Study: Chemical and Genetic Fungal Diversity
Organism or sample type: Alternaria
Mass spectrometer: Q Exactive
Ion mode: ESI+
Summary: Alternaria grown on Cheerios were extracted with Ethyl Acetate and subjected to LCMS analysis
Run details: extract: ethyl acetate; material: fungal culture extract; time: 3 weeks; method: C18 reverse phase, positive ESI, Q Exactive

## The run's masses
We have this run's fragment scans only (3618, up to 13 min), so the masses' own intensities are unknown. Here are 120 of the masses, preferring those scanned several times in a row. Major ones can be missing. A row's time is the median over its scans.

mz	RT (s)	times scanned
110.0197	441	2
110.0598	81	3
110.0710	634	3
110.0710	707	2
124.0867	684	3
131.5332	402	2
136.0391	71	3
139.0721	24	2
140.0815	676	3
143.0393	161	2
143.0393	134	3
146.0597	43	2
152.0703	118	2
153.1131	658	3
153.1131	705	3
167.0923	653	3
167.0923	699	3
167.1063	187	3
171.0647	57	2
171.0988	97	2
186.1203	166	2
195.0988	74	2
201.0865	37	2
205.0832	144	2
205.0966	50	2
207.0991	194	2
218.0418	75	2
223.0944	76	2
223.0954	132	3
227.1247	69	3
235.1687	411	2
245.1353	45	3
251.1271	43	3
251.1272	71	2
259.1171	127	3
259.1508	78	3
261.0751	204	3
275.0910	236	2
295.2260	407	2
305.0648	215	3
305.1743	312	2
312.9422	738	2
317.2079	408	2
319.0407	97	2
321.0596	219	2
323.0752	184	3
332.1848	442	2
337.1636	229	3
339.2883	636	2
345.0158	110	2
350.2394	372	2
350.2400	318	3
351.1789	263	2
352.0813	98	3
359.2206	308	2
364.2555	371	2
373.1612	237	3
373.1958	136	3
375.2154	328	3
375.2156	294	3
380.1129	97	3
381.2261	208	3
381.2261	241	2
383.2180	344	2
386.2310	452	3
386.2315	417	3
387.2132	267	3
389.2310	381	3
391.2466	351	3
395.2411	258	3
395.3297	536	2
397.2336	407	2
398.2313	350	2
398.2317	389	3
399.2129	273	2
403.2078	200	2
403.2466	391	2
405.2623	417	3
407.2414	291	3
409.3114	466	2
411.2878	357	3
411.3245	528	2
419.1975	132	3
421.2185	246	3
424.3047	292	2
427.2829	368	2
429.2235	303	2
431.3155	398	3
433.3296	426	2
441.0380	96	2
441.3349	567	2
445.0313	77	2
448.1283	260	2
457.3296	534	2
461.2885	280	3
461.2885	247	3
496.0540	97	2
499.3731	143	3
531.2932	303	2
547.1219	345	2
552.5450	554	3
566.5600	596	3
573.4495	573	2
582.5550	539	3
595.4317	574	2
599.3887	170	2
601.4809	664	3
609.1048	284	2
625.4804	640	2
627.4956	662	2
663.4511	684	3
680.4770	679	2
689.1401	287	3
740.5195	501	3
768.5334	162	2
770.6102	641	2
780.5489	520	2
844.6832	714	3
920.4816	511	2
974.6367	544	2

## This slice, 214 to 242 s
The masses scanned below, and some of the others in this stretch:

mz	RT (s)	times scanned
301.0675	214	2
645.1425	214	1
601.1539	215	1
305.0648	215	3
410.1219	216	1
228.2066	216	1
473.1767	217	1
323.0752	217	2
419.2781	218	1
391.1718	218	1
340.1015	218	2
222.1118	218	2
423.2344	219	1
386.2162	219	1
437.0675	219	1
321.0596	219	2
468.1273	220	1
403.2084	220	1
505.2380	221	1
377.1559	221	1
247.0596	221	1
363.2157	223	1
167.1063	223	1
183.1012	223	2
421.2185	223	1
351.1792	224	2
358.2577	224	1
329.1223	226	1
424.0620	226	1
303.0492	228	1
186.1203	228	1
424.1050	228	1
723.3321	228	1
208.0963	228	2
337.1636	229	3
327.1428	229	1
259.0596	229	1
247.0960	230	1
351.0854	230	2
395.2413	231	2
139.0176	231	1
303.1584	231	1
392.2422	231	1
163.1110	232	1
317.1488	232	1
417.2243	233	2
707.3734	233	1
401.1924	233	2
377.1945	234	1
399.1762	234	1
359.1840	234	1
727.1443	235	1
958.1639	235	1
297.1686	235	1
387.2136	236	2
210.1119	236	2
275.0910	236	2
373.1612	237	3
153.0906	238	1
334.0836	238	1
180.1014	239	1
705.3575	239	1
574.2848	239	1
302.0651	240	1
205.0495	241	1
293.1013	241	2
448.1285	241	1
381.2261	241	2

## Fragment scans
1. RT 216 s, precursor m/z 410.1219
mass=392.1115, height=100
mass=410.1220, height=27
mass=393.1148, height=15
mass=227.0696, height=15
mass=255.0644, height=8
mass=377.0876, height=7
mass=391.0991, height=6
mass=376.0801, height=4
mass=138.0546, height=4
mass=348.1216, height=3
Ion formula probably C22H20NO7+.
Annotated peaks:
m/z 410.1220 C22H20NO7+ (precursor)
m/z 392.1115 C22H18NO6+ (H2O lost)
m/z 376.0801 C21H14NO6+
m/z 255.0644 C15H11O4+ (C7H9NO3 lost)
m/z 227.0696 C14H11O3+ (C8H9NO4 lost)

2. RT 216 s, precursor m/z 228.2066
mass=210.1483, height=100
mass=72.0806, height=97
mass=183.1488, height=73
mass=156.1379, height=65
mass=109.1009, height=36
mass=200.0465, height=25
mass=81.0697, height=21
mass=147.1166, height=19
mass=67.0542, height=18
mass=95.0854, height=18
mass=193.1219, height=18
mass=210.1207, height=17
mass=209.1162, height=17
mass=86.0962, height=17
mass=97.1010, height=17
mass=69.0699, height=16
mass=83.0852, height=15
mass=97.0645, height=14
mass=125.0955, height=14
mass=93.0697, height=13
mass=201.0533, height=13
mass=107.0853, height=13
Composition C12H26N3O+; not identified further. A better scan would help confirm this.
Annotated peaks:
m/z 183.1488 C10H19N2O+ (C2H7N lost)
m/z 156.1379 C9H18NO+ (C3H8N2 lost)
m/z 125.0955 C8H13O+ (C4H13N3 lost)
m/z 109.1009 C8H13+ (C4H13N3O lost)
m/z 107.0853 C8H11+
m/z 97.1010 C7H13+ (C5H13N3O lost)
m/z 97.0645 C6H9O+ (C6H17N3 lost)
m/z 95.0854 C7H11+ (C5H15N3O lost)
m/z 93.0697 C7H9+
m/z 86.0962 C5H12N+ (C7H14N2O lost)
m/z 83.0852 C6H11+ (C6H15N3O lost)
m/z 81.0697 C6H9+ (C6H17N3O lost)
m/z 72.0806 C4H10N+ (C8H16N2O lost)
m/z 69.0699 C5H9+ (C7H17N3O lost)
m/z 67.0542 C5H7+ (C7H19N3O lost)

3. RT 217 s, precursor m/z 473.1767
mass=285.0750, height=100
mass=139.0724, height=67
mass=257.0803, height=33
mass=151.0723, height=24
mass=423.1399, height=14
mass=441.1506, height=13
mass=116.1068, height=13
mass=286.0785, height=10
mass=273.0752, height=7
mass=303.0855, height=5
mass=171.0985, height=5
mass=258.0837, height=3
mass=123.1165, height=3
Ion C23H30NaO9+, likely [M+Na]+ of C23H30O9; structure open. A better scan would help confirm this.
Annotated peaks:
m/z 441.1506 C22H26NaO8+ (CH4O lost)
m/z 303.0855 C16H15O6+ (C7H15NaO3 lost)
m/z 285.0750 C16H13O5+
m/z 273.0752 C15H13O5+
m/z 257.0803 C15H13O4+
m/z 171.0985 C7H16NaO3+
m/z 151.0723 C7H12NaO2+
m/z 139.0724 C6H12NaO2+

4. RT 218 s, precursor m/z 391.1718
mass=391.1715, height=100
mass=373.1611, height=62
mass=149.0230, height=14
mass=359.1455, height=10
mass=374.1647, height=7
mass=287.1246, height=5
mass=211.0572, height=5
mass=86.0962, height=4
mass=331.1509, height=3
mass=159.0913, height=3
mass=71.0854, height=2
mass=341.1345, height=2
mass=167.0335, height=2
Ion C19H28NaO7+, likely [M+Na]+ of C19H28O7; structure open.
Annotated peaks:
m/z 391.1715 C19H28NaO7+ (precursor)
m/z 373.1611 C19H26NaO6+ (H2O lost)
m/z 359.1455 C18H24NaO6+ (CH4O lost)
m/z 331.1509 C17H24NaO5+ (C2H4O2 lost)
m/z 287.1246 C15H20NaO4+ (C4H8O3 lost)
m/z 211.0572 C8H12NaO5+ (C11H16O2 lost)
m/z 149.0230 C8H5O3+

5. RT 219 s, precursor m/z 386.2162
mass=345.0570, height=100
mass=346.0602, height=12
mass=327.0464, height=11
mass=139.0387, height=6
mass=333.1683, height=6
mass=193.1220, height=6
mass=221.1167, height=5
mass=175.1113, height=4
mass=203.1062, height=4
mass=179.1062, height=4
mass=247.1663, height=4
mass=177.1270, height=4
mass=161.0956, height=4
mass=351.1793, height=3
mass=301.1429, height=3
Comes out with scan 4, and the two masses fit one molecule, C19H28O7, as [M+Na]+ there and [M+NH4]+ here. The ion is then C19H32NO7+.

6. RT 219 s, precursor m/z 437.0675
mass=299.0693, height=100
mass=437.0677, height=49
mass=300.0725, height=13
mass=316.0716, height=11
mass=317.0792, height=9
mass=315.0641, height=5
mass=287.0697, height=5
Candidate ion formulas, none certain: C15H21N2O9S2+ 0.11.

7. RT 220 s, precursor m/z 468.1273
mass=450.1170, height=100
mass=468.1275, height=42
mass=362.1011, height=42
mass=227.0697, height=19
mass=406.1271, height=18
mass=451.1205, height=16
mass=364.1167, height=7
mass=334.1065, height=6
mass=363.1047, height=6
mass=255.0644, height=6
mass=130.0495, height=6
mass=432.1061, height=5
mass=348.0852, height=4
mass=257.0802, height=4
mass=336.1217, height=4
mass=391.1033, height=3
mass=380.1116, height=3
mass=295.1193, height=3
Composition C24H22NO9+; not identified further.
Annotated peaks:
m/z 468.1275 C24H22NO9+ (precursor)
m/z 450.1170 C24H20NO8+ (H2O lost)
m/z 432.1061 C24H18NO7+ (2 H2O lost)
m/z 406.1271 C23H20NO6+ (CH2O3 lost)
m/z 364.1167 C21H18NO5+ (C3H4O4 lost)
m/z 362.1011 C21H16NO5+ (C3H6O4 lost)
m/z 348.0852 C20H14NO5+ (C4H8O4 lost)
m/z 334.1065 C20H16NO4+ (C4H6O5 lost)
m/z 255.0644 C15H11O4+
m/z 227.0697 C14H11O3+
m/z 130.0495 C5H8NO3+

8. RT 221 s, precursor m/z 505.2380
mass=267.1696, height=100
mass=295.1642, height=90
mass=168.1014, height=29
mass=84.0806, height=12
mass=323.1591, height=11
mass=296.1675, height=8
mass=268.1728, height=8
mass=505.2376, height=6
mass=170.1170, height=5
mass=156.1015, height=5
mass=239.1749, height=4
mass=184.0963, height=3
Candidate ion formulas, none certain: C22H37N2O11+ 0.79; C23H41N2O6S2+ 0.18. The first would be C22H36N2O11 as [M+H]+. Under C22H37N2O11+: assigned product ions: 323.1591 C16H23N2O5+, 295.1642 C15H23N2O4+, 267.1696 C14H23N2O3+, 170.1170 C9H16NO2+, 168.1014 C9H14NO2+, 156.1015 C8H14NO2+, 84.0806 C5H10N+.

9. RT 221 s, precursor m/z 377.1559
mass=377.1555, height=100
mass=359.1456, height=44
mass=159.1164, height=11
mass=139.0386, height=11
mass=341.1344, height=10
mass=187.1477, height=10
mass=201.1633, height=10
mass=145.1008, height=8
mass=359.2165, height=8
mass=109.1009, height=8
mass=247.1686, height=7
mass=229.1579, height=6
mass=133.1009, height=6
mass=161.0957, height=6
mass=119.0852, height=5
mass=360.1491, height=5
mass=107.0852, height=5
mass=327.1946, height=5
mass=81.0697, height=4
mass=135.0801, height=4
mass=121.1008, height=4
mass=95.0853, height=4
Ion C18H26NaO7+, likely [M+Na]+ of C18H26O7; structure open.
Annotated peaks:
m/z 377.1555 C18H26NaO7+ (precursor)
m/z 359.1456 C18H24NaO6+ (H2O lost)
m/z 247.1686 C16H23O2+ (C2H3NaO5 lost)
m/z 229.1579 C16H21O+ (C2H5NaO6 lost)
m/z 201.1633 C15H21+ (C3H5NaO7 lost)
m/z 187.1477 C14H19+ (C4H7NaO7 lost)
m/z 161.0957 C11H13O+
m/z 159.1164 C12H15+
m/z 145.1008 C11H13+
m/z 139.0386 C7H7O3+
m/z 135.0801 C9H11O+
m/z 133.1009 C10H13+
m/z 119.0852 C9H11+
m/z 109.1009 C8H13+
m/z 107.0852 C8H11+
m/z 95.0853 C7H11+
m/z 81.0697 C6H9+

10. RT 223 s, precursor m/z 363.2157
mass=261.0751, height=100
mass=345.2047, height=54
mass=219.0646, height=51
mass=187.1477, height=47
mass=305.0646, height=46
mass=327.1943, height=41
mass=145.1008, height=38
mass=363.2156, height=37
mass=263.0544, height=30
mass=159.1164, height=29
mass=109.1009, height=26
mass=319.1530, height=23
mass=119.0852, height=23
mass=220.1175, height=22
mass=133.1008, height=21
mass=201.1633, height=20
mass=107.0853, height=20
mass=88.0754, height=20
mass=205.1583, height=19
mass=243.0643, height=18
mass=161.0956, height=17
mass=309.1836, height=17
Composition C21H31O5+; not identified further.
Annotated peaks:
m/z 363.2156 C21H31O5+ (precursor)
m/z 345.2047 C21H29O4+ (H2O lost)
m/z 327.1943 C21H27O3+ (2 H2O lost)
m/z 319.1530 C18H23O5+ (C3H8 lost)
m/z 309.1836 C21H25O2+ (3 H2O lost)
m/z 219.0646 C12H11O4+ (C9H20O lost)
m/z 205.1583 C14H21O+ (C7H10O4 lost)
m/z 201.1633 C15H21+ (C6H10O5 lost)
m/z 187.1477 C14H19+ (C7H12O5 lost)
m/z 161.0956 C11H13O+
m/z 159.1164 C12H15+
m/z 145.1008 C11H13+
m/z 133.1008 C10H13+
m/z 119.0852 C9H11+
m/z 109.1009 C8H13+
m/z 107.0853 C8H11+

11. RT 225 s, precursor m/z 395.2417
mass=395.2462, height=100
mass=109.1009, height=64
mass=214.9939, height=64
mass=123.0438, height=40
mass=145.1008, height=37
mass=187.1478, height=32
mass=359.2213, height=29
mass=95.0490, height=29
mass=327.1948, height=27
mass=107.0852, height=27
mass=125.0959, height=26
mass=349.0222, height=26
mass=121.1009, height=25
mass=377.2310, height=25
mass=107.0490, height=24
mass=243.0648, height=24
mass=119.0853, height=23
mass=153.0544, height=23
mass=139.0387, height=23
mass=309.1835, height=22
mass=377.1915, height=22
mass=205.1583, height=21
Precursor loses H2O to 377.2310, 2 H2O to 359.2213. Fragments with one fitting formula: 153.0544 C8H9O3+, 145.1008 C11H13+, 139.0387 C7H7O3+, 125.0959 C8H13O+, 123.0438 C7H7O2+, 119.0853 C9H11+, 109.1009 C8H13+, 107.0852 C8H11+, 107.0490 C7H7O+, 95.0490 C6H7O+.

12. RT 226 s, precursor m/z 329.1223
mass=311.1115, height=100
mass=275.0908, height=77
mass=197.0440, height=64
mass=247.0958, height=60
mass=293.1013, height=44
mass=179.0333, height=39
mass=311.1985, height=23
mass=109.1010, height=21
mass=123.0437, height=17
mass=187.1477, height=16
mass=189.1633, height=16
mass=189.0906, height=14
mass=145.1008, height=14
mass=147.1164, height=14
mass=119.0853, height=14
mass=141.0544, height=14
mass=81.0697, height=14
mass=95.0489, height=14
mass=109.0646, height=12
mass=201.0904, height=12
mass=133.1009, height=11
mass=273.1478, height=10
Ion C15H21O8+, likely [M+H]+ of C15H20O8; structure open.
Annotated peaks:
m/z 311.1115 C15H19O7+ (H2O lost)
m/z 293.1013 C15H17O6+ (2 H2O lost)
m/z 275.0908 C15H15O5+ (3 H2O lost)
m/z 247.0958 C14H15O4+
m/z 201.0904 C13H13O2+
m/z 197.0440 C9H9O5+ (C6H12O3 lost)
m/z 189.0906 C12H13O2+ (C3H8O6 lost)
m/z 179.0333 C9H7O4+ (C6H14O4 lost)
m/z 147.1164 C11H15+ (C4H6O8 lost)
m/z 145.1008 C11H13+ (C4H8O8 lost)
m/z 141.0544 C7H9O3+ (C8H12O5 lost)
m/z 133.1009 C10H13+ (C5H8O8 lost)
m/z 123.0437 C7H7O2+
m/z 119.0853 C9H11+
m/z 109.1010 C8H13+
m/z 109.0646 C7H9O+
m/z 95.0489 C6H7O+
m/z 81.0697 C6H9+

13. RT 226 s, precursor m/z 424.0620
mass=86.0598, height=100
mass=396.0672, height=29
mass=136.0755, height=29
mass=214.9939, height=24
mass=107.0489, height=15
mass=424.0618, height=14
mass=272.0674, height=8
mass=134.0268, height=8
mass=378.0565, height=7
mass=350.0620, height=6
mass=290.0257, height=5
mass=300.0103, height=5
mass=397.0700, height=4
Ion C17H18N3O6S2+, likely [M+H]+ of C17H17N3O6S2; structure open.
Annotated peaks:
m/z 424.0618 C17H18N3O6S2+ (precursor)
m/z 396.0672 C16H18N3O5S2+ (CO lost)
m/z 378.0565 C16H16N3O4S2+ (CH2O2 lost)
m/z 350.0620 C15H16N3O3S2+ (C2H2O3 lost)
m/z 300.0103 C10H10N3O4S2+ (C7H8O2 lost)
m/z 290.0257 C9H12N3O4S2+ (C8H6O2 lost)
m/z 136.0755 C8H10NO+
m/z 134.0268 C4H8NO2S+
m/z 107.0489 C7H7O+
m/z 86.0598 C4H8NO+

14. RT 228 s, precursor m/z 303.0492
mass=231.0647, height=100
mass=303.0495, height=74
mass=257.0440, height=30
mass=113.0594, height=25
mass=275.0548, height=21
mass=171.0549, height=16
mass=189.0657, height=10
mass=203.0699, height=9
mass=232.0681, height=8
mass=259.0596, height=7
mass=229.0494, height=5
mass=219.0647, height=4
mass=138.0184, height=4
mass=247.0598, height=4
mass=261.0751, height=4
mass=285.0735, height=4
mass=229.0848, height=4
Composition C15H11O7+; not identified further.
Annotated peaks:
m/z 303.0495 C15H11O7+ (precursor)
m/z 275.0548 C14H11O6+ (CO lost)
m/z 259.0596 C14H11O5+ (CO2 lost)
m/z 257.0440 C14H9O5+ (CH2O2 lost)
m/z 247.0598 C13H11O5+ (C2O2 lost)
m/z 231.0647 C13H11O4+ (C2O3 lost)
m/z 229.0494 C13H9O4+ (C2H2O3 lost)
m/z 219.0647 C12H11O4+ (C3O3 lost)
m/z 203.0699 C12H11O3+ (C3O4 lost)

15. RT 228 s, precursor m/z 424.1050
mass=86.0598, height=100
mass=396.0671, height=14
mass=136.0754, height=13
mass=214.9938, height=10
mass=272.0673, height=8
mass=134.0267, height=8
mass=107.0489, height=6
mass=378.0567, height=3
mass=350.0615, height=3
Candidate ion formulas, none certain: C19H22NO8S+ 0.89. Fragments with one fitting formula: 136.0754 C8H10NO+, 107.0489 C7H7O+, 86.0598 C4H8NO+.

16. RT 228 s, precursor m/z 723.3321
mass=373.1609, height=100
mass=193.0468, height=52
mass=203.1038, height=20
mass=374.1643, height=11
Ion formula probably C38H52NaO12+.
Annotated peaks:
m/z 373.1609 C19H26NaO6+
m/z 203.1038 C11H16NaO2+
m/z 193.0468 C8H10NaO4+

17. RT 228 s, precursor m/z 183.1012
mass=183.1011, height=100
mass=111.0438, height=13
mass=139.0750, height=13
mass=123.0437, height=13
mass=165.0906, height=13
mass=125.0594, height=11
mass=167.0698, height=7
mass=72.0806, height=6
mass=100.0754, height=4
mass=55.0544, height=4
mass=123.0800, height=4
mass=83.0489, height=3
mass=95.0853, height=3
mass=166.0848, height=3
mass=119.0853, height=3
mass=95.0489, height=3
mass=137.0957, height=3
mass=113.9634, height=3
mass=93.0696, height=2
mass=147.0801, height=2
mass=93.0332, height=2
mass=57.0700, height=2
Ion C10H15O3+, likely [M+H]+ of C10H14O3; structure open.
Annotated peaks:
m/z 183.1011 C10H15O3+ (precursor)
m/z 167.0698 C9H11O3+ (CH4 lost)
m/z 165.0906 C10H13O2+ (H2O lost)
m/z 147.0801 C10H11O+ (2 H2O lost)
m/z 139.0750 C8H11O2+ (C2H4O lost)
m/z 137.0957 C9H13O+ (CH2O2 lost)
m/z 125.0594 C7H9O2+ (C3H6O lost)
m/z 123.0800 C8H11O+ (C2H4O2 lost)
m/z 123.0437 C7H7O2+ (C3H8O lost)
m/z 119.0853 C9H11+ (CH2O2 + H2O lost)
m/z 111.0438 C6H7O2+ (C4H8O lost)
m/z 95.0853 C7H11+ (C3H4O3 lost)
m/z 95.0489 C6H7O+ (C4H8O2 lost)
m/z 93.0696 C7H9+ (C3H6O3 lost)
m/z 93.0332 C6H5O+ (C4H10O2 lost)
m/z 83.0489 C5H7O+ (C5H8O2 lost)
m/z 57.0700 C4H9+ (C6H6O3 lost)
m/z 55.0544 C4H7+ (C6H8O3 lost)

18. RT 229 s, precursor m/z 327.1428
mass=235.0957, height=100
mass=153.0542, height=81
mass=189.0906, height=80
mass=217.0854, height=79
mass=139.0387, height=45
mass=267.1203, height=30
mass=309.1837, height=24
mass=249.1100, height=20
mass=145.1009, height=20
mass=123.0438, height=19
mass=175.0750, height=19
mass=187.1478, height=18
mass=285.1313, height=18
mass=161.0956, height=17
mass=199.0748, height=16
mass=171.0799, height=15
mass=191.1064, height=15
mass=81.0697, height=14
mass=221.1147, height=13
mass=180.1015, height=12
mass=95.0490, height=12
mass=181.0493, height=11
Ion C16H23O7+, likely [M+H]+ of C16H22O7; structure open. A better scan would help confirm this.
Annotated peaks:
m/z 235.0957 C13H15O4+ (C3H8O3 lost)
m/z 217.0854 C13H13O3+
m/z 199.0748 C13H11O2+
m/z 191.1064 C12H15O2+ (C4H8O5 lost)
m/z 189.0906 C12H13O2+ (C4H10O5 lost)
m/z 187.1478 C14H19+ (C2H4O7 lost)
m/z 181.0493 C9H9O4+ (C7H14O3 lost)
m/z 175.0750 C11H11O2+ (C5H12O5 lost)
m/z 171.0799 C12H11O+
m/z 161.0956 C11H13O+ (C5H10O6 lost)
m/z 153.0542 C8H9O3+ (C8H14O4 lost)
m/z 145.1009 C11H13+ (C5H10O7 lost)
m/z 139.0387 C7H7O3+ (C9H16O4 lost)
m/z 123.0438 C7H7O2+
m/z 95.0490 C6H7O+
m/z 81.0697 C6H9+

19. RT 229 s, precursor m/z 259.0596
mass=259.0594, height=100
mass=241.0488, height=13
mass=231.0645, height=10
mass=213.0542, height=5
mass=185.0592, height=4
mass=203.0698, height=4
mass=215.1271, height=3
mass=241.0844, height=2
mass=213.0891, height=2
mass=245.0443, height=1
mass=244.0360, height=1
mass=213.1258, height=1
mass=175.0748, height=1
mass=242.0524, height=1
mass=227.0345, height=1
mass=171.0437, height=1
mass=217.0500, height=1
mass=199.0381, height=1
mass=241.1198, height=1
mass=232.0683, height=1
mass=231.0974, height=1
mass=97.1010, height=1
Composition C14H11O5+; not identified further.
Annotated peaks:
m/z 259.0594 C14H11O5+ (precursor)
m/z 245.0443 C13H9O5+ (CH2 lost)
m/z 241.0488 C14H9O4+ (H2O lost)
m/z 231.0645 C13H11O4+ (CO lost)
m/z 217.0500 C12H9O4+ (C2H2O lost)
m/z 213.0542 C13H9O3+ (CH2O2 lost)
m/z 203.0698 C12H11O3+ (C2O2 lost)
m/z 199.0381 C12H7O3+ (C2H4O2 lost)
m/z 185.0592 C12H9O2+ (C2H2O3 lost)
m/z 175.0748 C11H11O2+ (C3O3 lost)
m/z 171.0437 C11H7O2+ (C3H4O3 lost)

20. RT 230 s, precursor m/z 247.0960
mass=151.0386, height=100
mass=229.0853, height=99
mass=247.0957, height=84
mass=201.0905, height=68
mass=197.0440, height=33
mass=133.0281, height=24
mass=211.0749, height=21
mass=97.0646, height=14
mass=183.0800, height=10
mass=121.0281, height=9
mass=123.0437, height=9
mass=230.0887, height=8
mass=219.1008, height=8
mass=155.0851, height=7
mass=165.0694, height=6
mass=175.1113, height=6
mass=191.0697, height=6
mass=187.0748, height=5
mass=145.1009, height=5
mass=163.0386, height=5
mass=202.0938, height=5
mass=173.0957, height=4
Composition C14H15O4+; not identified further.
Annotated peaks:
m/z 247.0957 C14H15O4+ (precursor)
m/z 229.0853 C14H13O3+ (H2O lost)
m/z 219.1008 C13H15O3+ (CO lost)
m/z 211.0749 C14H11O2+ (2 H2O lost)
m/z 201.0905 C13H13O2+ (CH2O2 lost)
m/z 191.0697 C11H11O3+ (C3H4O lost)
m/z 187.0748 C12H11O2+ (C2H4O2 lost)
m/z 183.0800 C13H11O+ (CH2O2 + H2O lost)
m/z 175.1113 C12H15O+ (C2O3 lost)
m/z 173.0957 C12H13O+ (C2H2O3 lost)
m/z 165.0694 C13H9+
m/z 163.0386 C9H7O3+ (C5H8O lost)
m/z 155.0851 C12H11+ (C2H4O4 lost)
m/z 151.0386 C8H7O3+ (C6H8O lost)
m/z 145.1009 C11H13+ (C3H2O4 lost)
m/z 133.0281 C8H5O2+ (C6H10O2 lost)
m/z 123.0437 C7H7O2+ (C7H8O2 lost)
m/z 121.0281 C7H5O2+ (C7H10O2 lost)
m/z 97.0646 C6H9O+ (C8H6O3 lost)

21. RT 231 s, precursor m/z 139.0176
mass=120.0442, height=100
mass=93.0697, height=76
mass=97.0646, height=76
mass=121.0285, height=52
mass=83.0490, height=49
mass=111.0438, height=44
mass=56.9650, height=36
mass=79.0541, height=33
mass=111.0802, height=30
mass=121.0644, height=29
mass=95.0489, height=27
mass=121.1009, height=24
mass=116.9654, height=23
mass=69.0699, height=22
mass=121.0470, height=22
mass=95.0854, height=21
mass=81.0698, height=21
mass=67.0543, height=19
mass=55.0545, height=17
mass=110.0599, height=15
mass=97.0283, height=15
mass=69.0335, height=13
Probably not a sample metabolite as such: calcium adduct ion, CaC4H7N2O+. A better scan would help confirm this.

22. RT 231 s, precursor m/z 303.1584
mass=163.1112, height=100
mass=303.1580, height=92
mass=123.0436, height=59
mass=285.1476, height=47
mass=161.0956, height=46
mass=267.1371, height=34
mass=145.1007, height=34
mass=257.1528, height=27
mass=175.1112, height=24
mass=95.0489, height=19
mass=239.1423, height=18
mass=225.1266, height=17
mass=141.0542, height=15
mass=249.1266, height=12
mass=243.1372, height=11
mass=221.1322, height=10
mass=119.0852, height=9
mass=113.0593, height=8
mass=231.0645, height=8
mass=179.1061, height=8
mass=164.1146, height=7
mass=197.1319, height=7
Composition C18H23O4+; not identified further.
Annotated peaks:
m/z 303.1580 C18H23O4+ (precursor)
m/z 285.1476 C18H21O3+ (H2O lost)
m/z 267.1371 C18H19O2+ (2 H2O lost)
m/z 257.1528 C17H21O2+ (CH2O2 lost)
m/z 249.1266 C18H17O+ (3 H2O lost)
m/z 243.1372 C16H19O2+ (C2H4O2 lost)
m/z 239.1423 C17H19O+ (CH2O2 + H2O lost)
m/z 231.0645 C13H11O4+ (C5H12 lost)
m/z 225.1266 C16H17O+ (C2H6O3 lost)
m/z 221.1322 C17H17+
m/z 197.1319 C15H17+ (C3H6O4 lost)
m/z 179.1061 C11H15O2+ (C7H8O2 lost)
m/z 175.1112 C12H15O+ (C6H8O3 lost)
m/z 163.1112 C11H15O+ (C7H8O3 lost)
m/z 161.0956 C11H13O+ (C7H10O3 lost)
m/z 145.1007 C11H13+ (C7H10O4 lost)
m/z 141.0542 C7H9O3+ (C11H14O lost)
m/z 123.0436 C7H7O2+ (C11H16O2 lost)
m/z 119.0852 C9H11+ (C9H12O4 lost)
m/z 113.0593 C6H9O2+ (C12H14O2 lost)
m/z 95.0489 C6H7O+

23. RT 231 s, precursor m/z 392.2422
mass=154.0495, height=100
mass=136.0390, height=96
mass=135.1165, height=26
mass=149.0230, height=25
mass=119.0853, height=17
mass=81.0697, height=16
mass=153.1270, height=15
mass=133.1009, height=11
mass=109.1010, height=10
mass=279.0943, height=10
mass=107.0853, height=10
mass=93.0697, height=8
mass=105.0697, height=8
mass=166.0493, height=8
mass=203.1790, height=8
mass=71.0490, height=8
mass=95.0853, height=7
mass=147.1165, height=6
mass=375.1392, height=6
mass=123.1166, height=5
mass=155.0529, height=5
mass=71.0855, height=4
Ion C22H34NO5+, likely [M+H]+ of C22H33NO5; structure open.
Annotated peaks:
m/z 203.1790 C15H23+ (C7H11NO5 lost)
m/z 166.0493 C8H8NO3+
m/z 154.0495 C7H8NO3+
m/z 153.1270 C10H17O+
m/z 149.0230 C8H5O3+
m/z 147.1165 C11H15+
m/z 136.0390 C7H6NO2+
m/z 135.1165 C10H15+
m/z 133.1009 C10H13+
m/z 123.1166 C9H15+
m/z 119.0853 C9H11+
m/z 109.1010 C8H13+
m/z 107.0853 C8H11+
m/z 105.0697 C8H9+
m/z 95.0853 C7H11+
m/z 93.0697 C7H9+
m/z 81.0697 C6H9+
m/z 71.0490 C4H7O+

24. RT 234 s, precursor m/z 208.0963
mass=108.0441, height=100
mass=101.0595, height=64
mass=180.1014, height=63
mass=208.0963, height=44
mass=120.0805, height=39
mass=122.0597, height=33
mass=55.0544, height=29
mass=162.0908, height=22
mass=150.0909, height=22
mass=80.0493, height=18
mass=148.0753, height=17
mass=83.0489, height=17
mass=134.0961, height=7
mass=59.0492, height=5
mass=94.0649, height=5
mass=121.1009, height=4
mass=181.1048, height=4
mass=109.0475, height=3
Composition C11H14NO3+; not identified further.
Candidates, with the chance of each:
6% 5-[2-formyl-5-(hydroxymethyl)pyrrol-1-yl]pentanoic acid, O=Cc1ccc(CO)n1CCCCC(=O)O as [M+H-H2O]+ (in silico)
6% CC(C)C1C(=O)OCc2ccc(C=O)n21 as [M+H]+
3% CC(CC(=O)O)Cn1c(C=O)ccc1CO as [M+H-H2O]+ (in silico)
85% something else
Annotated peaks:
m/z 208.0963 C11H14NO3+ (precursor)
m/z 180.1014 C10H14NO2+ (CO lost)
m/z 162.0908 C10H12NO+ (CH2O2 lost)
m/z 150.0909 C9H12NO+ (C2H2O2 lost)
m/z 148.0753 C9H10NO+ (C2H4O2 lost)
m/z 134.0961 C9H12N+ (C2H2O3 lost)
m/z 122.0597 C7H8NO+ (C4H6O2 lost)
m/z 120.0805 C8H10N+ (C3H4O3 lost)
m/z 108.0441 C6H6NO+ (C5H8O2 lost)
m/z 101.0595 C5H9O2+ (C6H5NO lost)
m/z 94.0649 C6H8N+ (C5H6O3 lost)
m/z 83.0489 C5H7O+ (C6H7NO2 lost)
m/z 80.0493 C5H6N+ (C6H8O3 lost)
m/z 59.0492 C3H7O+ (C8H7NO2 lost)
m/z 55.0544 C4H7+ (C7H7NO3 lost)

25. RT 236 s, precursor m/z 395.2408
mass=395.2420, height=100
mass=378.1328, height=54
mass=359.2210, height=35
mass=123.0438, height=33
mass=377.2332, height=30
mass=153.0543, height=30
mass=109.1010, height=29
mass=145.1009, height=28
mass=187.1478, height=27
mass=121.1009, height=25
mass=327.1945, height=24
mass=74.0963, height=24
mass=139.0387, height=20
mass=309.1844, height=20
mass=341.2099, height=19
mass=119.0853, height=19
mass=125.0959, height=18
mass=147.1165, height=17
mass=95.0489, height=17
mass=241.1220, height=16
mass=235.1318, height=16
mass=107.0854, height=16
Ion C22H35O6+, likely [M+H]+ of C22H34O6; structure open. Likely class: Prenol lipids.
Annotated peaks:
m/z 395.2420 C22H35O6+ (precursor)
m/z 359.2210 C22H31O4+ (2 H2O lost)
m/z 341.2099 C22H29O3+ (3 H2O lost)
m/z 327.1945 C21H27O3+
m/z 309.1844 C21H25O2+
m/z 235.1318 C14H19O3+ (C8H16O3 lost)
m/z 187.1478 C14H19+
m/z 153.0543 C8H9O3+
m/z 147.1165 C11H15+
m/z 145.1009 C11H13+
m/z 139.0387 C7H7O3+
m/z 125.0959 C8H13O+
m/z 123.0438 C7H7O2+
m/z 119.0853 C9H11+
m/z 109.1010 C8H13+
m/z 107.0854 C8H11+
m/z 95.0489 C6H7O+

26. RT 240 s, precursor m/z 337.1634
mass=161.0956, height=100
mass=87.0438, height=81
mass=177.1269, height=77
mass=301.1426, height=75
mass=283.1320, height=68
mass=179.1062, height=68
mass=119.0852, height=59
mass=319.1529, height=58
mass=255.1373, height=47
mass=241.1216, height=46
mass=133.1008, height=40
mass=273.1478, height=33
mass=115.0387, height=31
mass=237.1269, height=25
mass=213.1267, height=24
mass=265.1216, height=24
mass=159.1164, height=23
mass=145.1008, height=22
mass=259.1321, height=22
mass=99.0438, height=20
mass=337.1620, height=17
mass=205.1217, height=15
Ion C18H25O6+, likely [M+H]+ of C18H24O6; structure open.
Candidates for C18H24O6 [M+H]+, with the chance of each:
5% Dihydrotetrodecamycin, CC1OC(=O)C2=C1OC1C(O)C3(O)CCCCC3C(C)(C2=O)C1C
3% CC(CCC(=O)O)C1=CCC2(C)OC3=C(CC12)C(=O)C(O)CC3O (in silico)
92% something else
Annotated peaks:
m/z 337.1620 C18H25O6+ (precursor)
m/z 319.1529 C18H23O5+ (H2O lost)
m/z 301.1426 C18H21O4+ (2 H2O lost)
m/z 283.1320 C18H19O3+ (3 H2O lost)
m/z 273.1478 C17H21O3+ (CH2O2 + H2O lost)
m/z 265.1216 C18H17O2+
m/z 259.1321 C16H19O3+ (C2H6O3 lost)
m/z 255.1373 C17H19O2+
m/z 241.1216 C16H17O2+
m/z 237.1269 C17H17O+
m/z 213.1267 C15H17O+ (C3H8O5 lost)
m/z 205.1217 C13H17O2+ (C5H8O4 lost)
m/z 179.1062 C11H15O2+ (C7H10O4 lost)
m/z 177.1269 C12H17O+ (C6H8O5 lost)
m/z 161.0956 C11H13O+ (C7H12O5 lost)
m/z 159.1164 C12H15+ (C6H10O6 lost)
m/z 145.1008 C11H13+ (C7H12O6 lost)
m/z 133.1008 C10H13+
m/z 119.0852 C9H11+
m/z 115.0387 C5H7O3+
m/z 99.0438 C5H7O2+
m/z 87.0438 C4H7O2+

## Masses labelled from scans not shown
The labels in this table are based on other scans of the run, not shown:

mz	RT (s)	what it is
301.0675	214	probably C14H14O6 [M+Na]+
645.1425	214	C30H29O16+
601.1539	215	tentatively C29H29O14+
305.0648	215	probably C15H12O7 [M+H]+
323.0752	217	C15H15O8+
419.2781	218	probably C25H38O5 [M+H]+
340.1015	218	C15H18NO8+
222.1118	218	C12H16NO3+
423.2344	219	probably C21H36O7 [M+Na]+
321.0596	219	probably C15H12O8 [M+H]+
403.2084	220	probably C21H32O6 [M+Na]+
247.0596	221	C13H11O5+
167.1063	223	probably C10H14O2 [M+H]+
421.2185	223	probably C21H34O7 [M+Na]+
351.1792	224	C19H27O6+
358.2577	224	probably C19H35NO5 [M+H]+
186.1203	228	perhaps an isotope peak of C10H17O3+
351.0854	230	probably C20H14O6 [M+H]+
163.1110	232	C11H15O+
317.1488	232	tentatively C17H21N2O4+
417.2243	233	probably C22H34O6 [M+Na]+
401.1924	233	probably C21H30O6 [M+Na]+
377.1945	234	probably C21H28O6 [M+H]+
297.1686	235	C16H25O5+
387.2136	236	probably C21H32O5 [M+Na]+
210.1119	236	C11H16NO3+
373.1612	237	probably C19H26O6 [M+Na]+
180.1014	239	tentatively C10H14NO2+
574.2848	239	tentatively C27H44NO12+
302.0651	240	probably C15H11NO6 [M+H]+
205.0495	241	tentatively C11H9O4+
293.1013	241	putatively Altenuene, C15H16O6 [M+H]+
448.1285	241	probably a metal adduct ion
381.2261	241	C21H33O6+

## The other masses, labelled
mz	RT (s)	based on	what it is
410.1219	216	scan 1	tentatively C22H20NO7+
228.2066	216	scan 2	probably C12H26N3O+
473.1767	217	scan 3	probably C23H30O9 [M+Na]+
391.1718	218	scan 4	probably C19H28O7 [M+Na]+
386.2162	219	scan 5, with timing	probably [M+NH4]+ of the molecule that gives 391.1718 (C19H28O7)
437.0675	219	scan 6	not assigned
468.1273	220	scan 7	C24H22NO9+
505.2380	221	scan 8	not assigned
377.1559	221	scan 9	probably C18H26O7 [M+Na]+
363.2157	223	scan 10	C21H31O5+
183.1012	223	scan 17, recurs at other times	probably C10H14O3 [M+H]+ (perhaps background, or a peak's tail)
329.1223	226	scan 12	probably C15H20O8 [M+H]+
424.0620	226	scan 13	probably C17H17N3O6S2 [M+H]+
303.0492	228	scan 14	C15H11O7+
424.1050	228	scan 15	not assigned
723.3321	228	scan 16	tentatively C38H52NaO12+
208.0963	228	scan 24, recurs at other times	C11H14NO3+ (perhaps background, or a peak's tail)
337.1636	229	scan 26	probably C18H24O6 [M+H]+
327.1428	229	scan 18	probably C16H22O7 [M+H]+
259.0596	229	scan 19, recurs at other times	C14H11O5+ (perhaps background, or a peak's tail)
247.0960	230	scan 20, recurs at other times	C14H15O4+ (perhaps background, or a peak's tail)
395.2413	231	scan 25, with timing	probably [M+H]+ of the molecule that gives 417.2243 (C22H34O6)
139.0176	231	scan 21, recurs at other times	probably a calcium adduct ion (perhaps background, or a peak's tail)
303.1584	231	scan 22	C18H23O4+
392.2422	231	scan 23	probably C22H33NO5 [M+H]+
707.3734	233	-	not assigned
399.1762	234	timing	probably [M+Na]+ of the molecule that gives 377.1945 (C21H28O6)
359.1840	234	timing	probably [M+H-H2O]+ of the molecule that gives 377.1945 (C21H28O6)
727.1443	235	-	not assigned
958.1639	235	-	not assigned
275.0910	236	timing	probably [M+H-H2O]+ of the molecule that gives 293.1013 (putatively Altenuene)
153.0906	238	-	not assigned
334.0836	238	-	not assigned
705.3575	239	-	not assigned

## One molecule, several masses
- At 218 s, 2 masses probably come from one molecule, C19H28O7: 391.1718 [M+Na]+ and 386.2162 [M+NH4]+.
- At 233 s, 2 masses probably come from one molecule, C22H34O6: 417.2243 [M+Na]+ and 395.2413 [M+H]+.
- At 234 s, 3 masses probably come from one molecule, C21H28O6: 377.1945 [M+H]+, 399.1762 [M+Na]+ and 359.1840 [M+H-H2O]+.
- At 241 s, 2 masses probably come from one molecule, putatively Altenuene (C15H16O6): 293.1013 [M+H]+ and 275.0910 [M+H-H2O]+.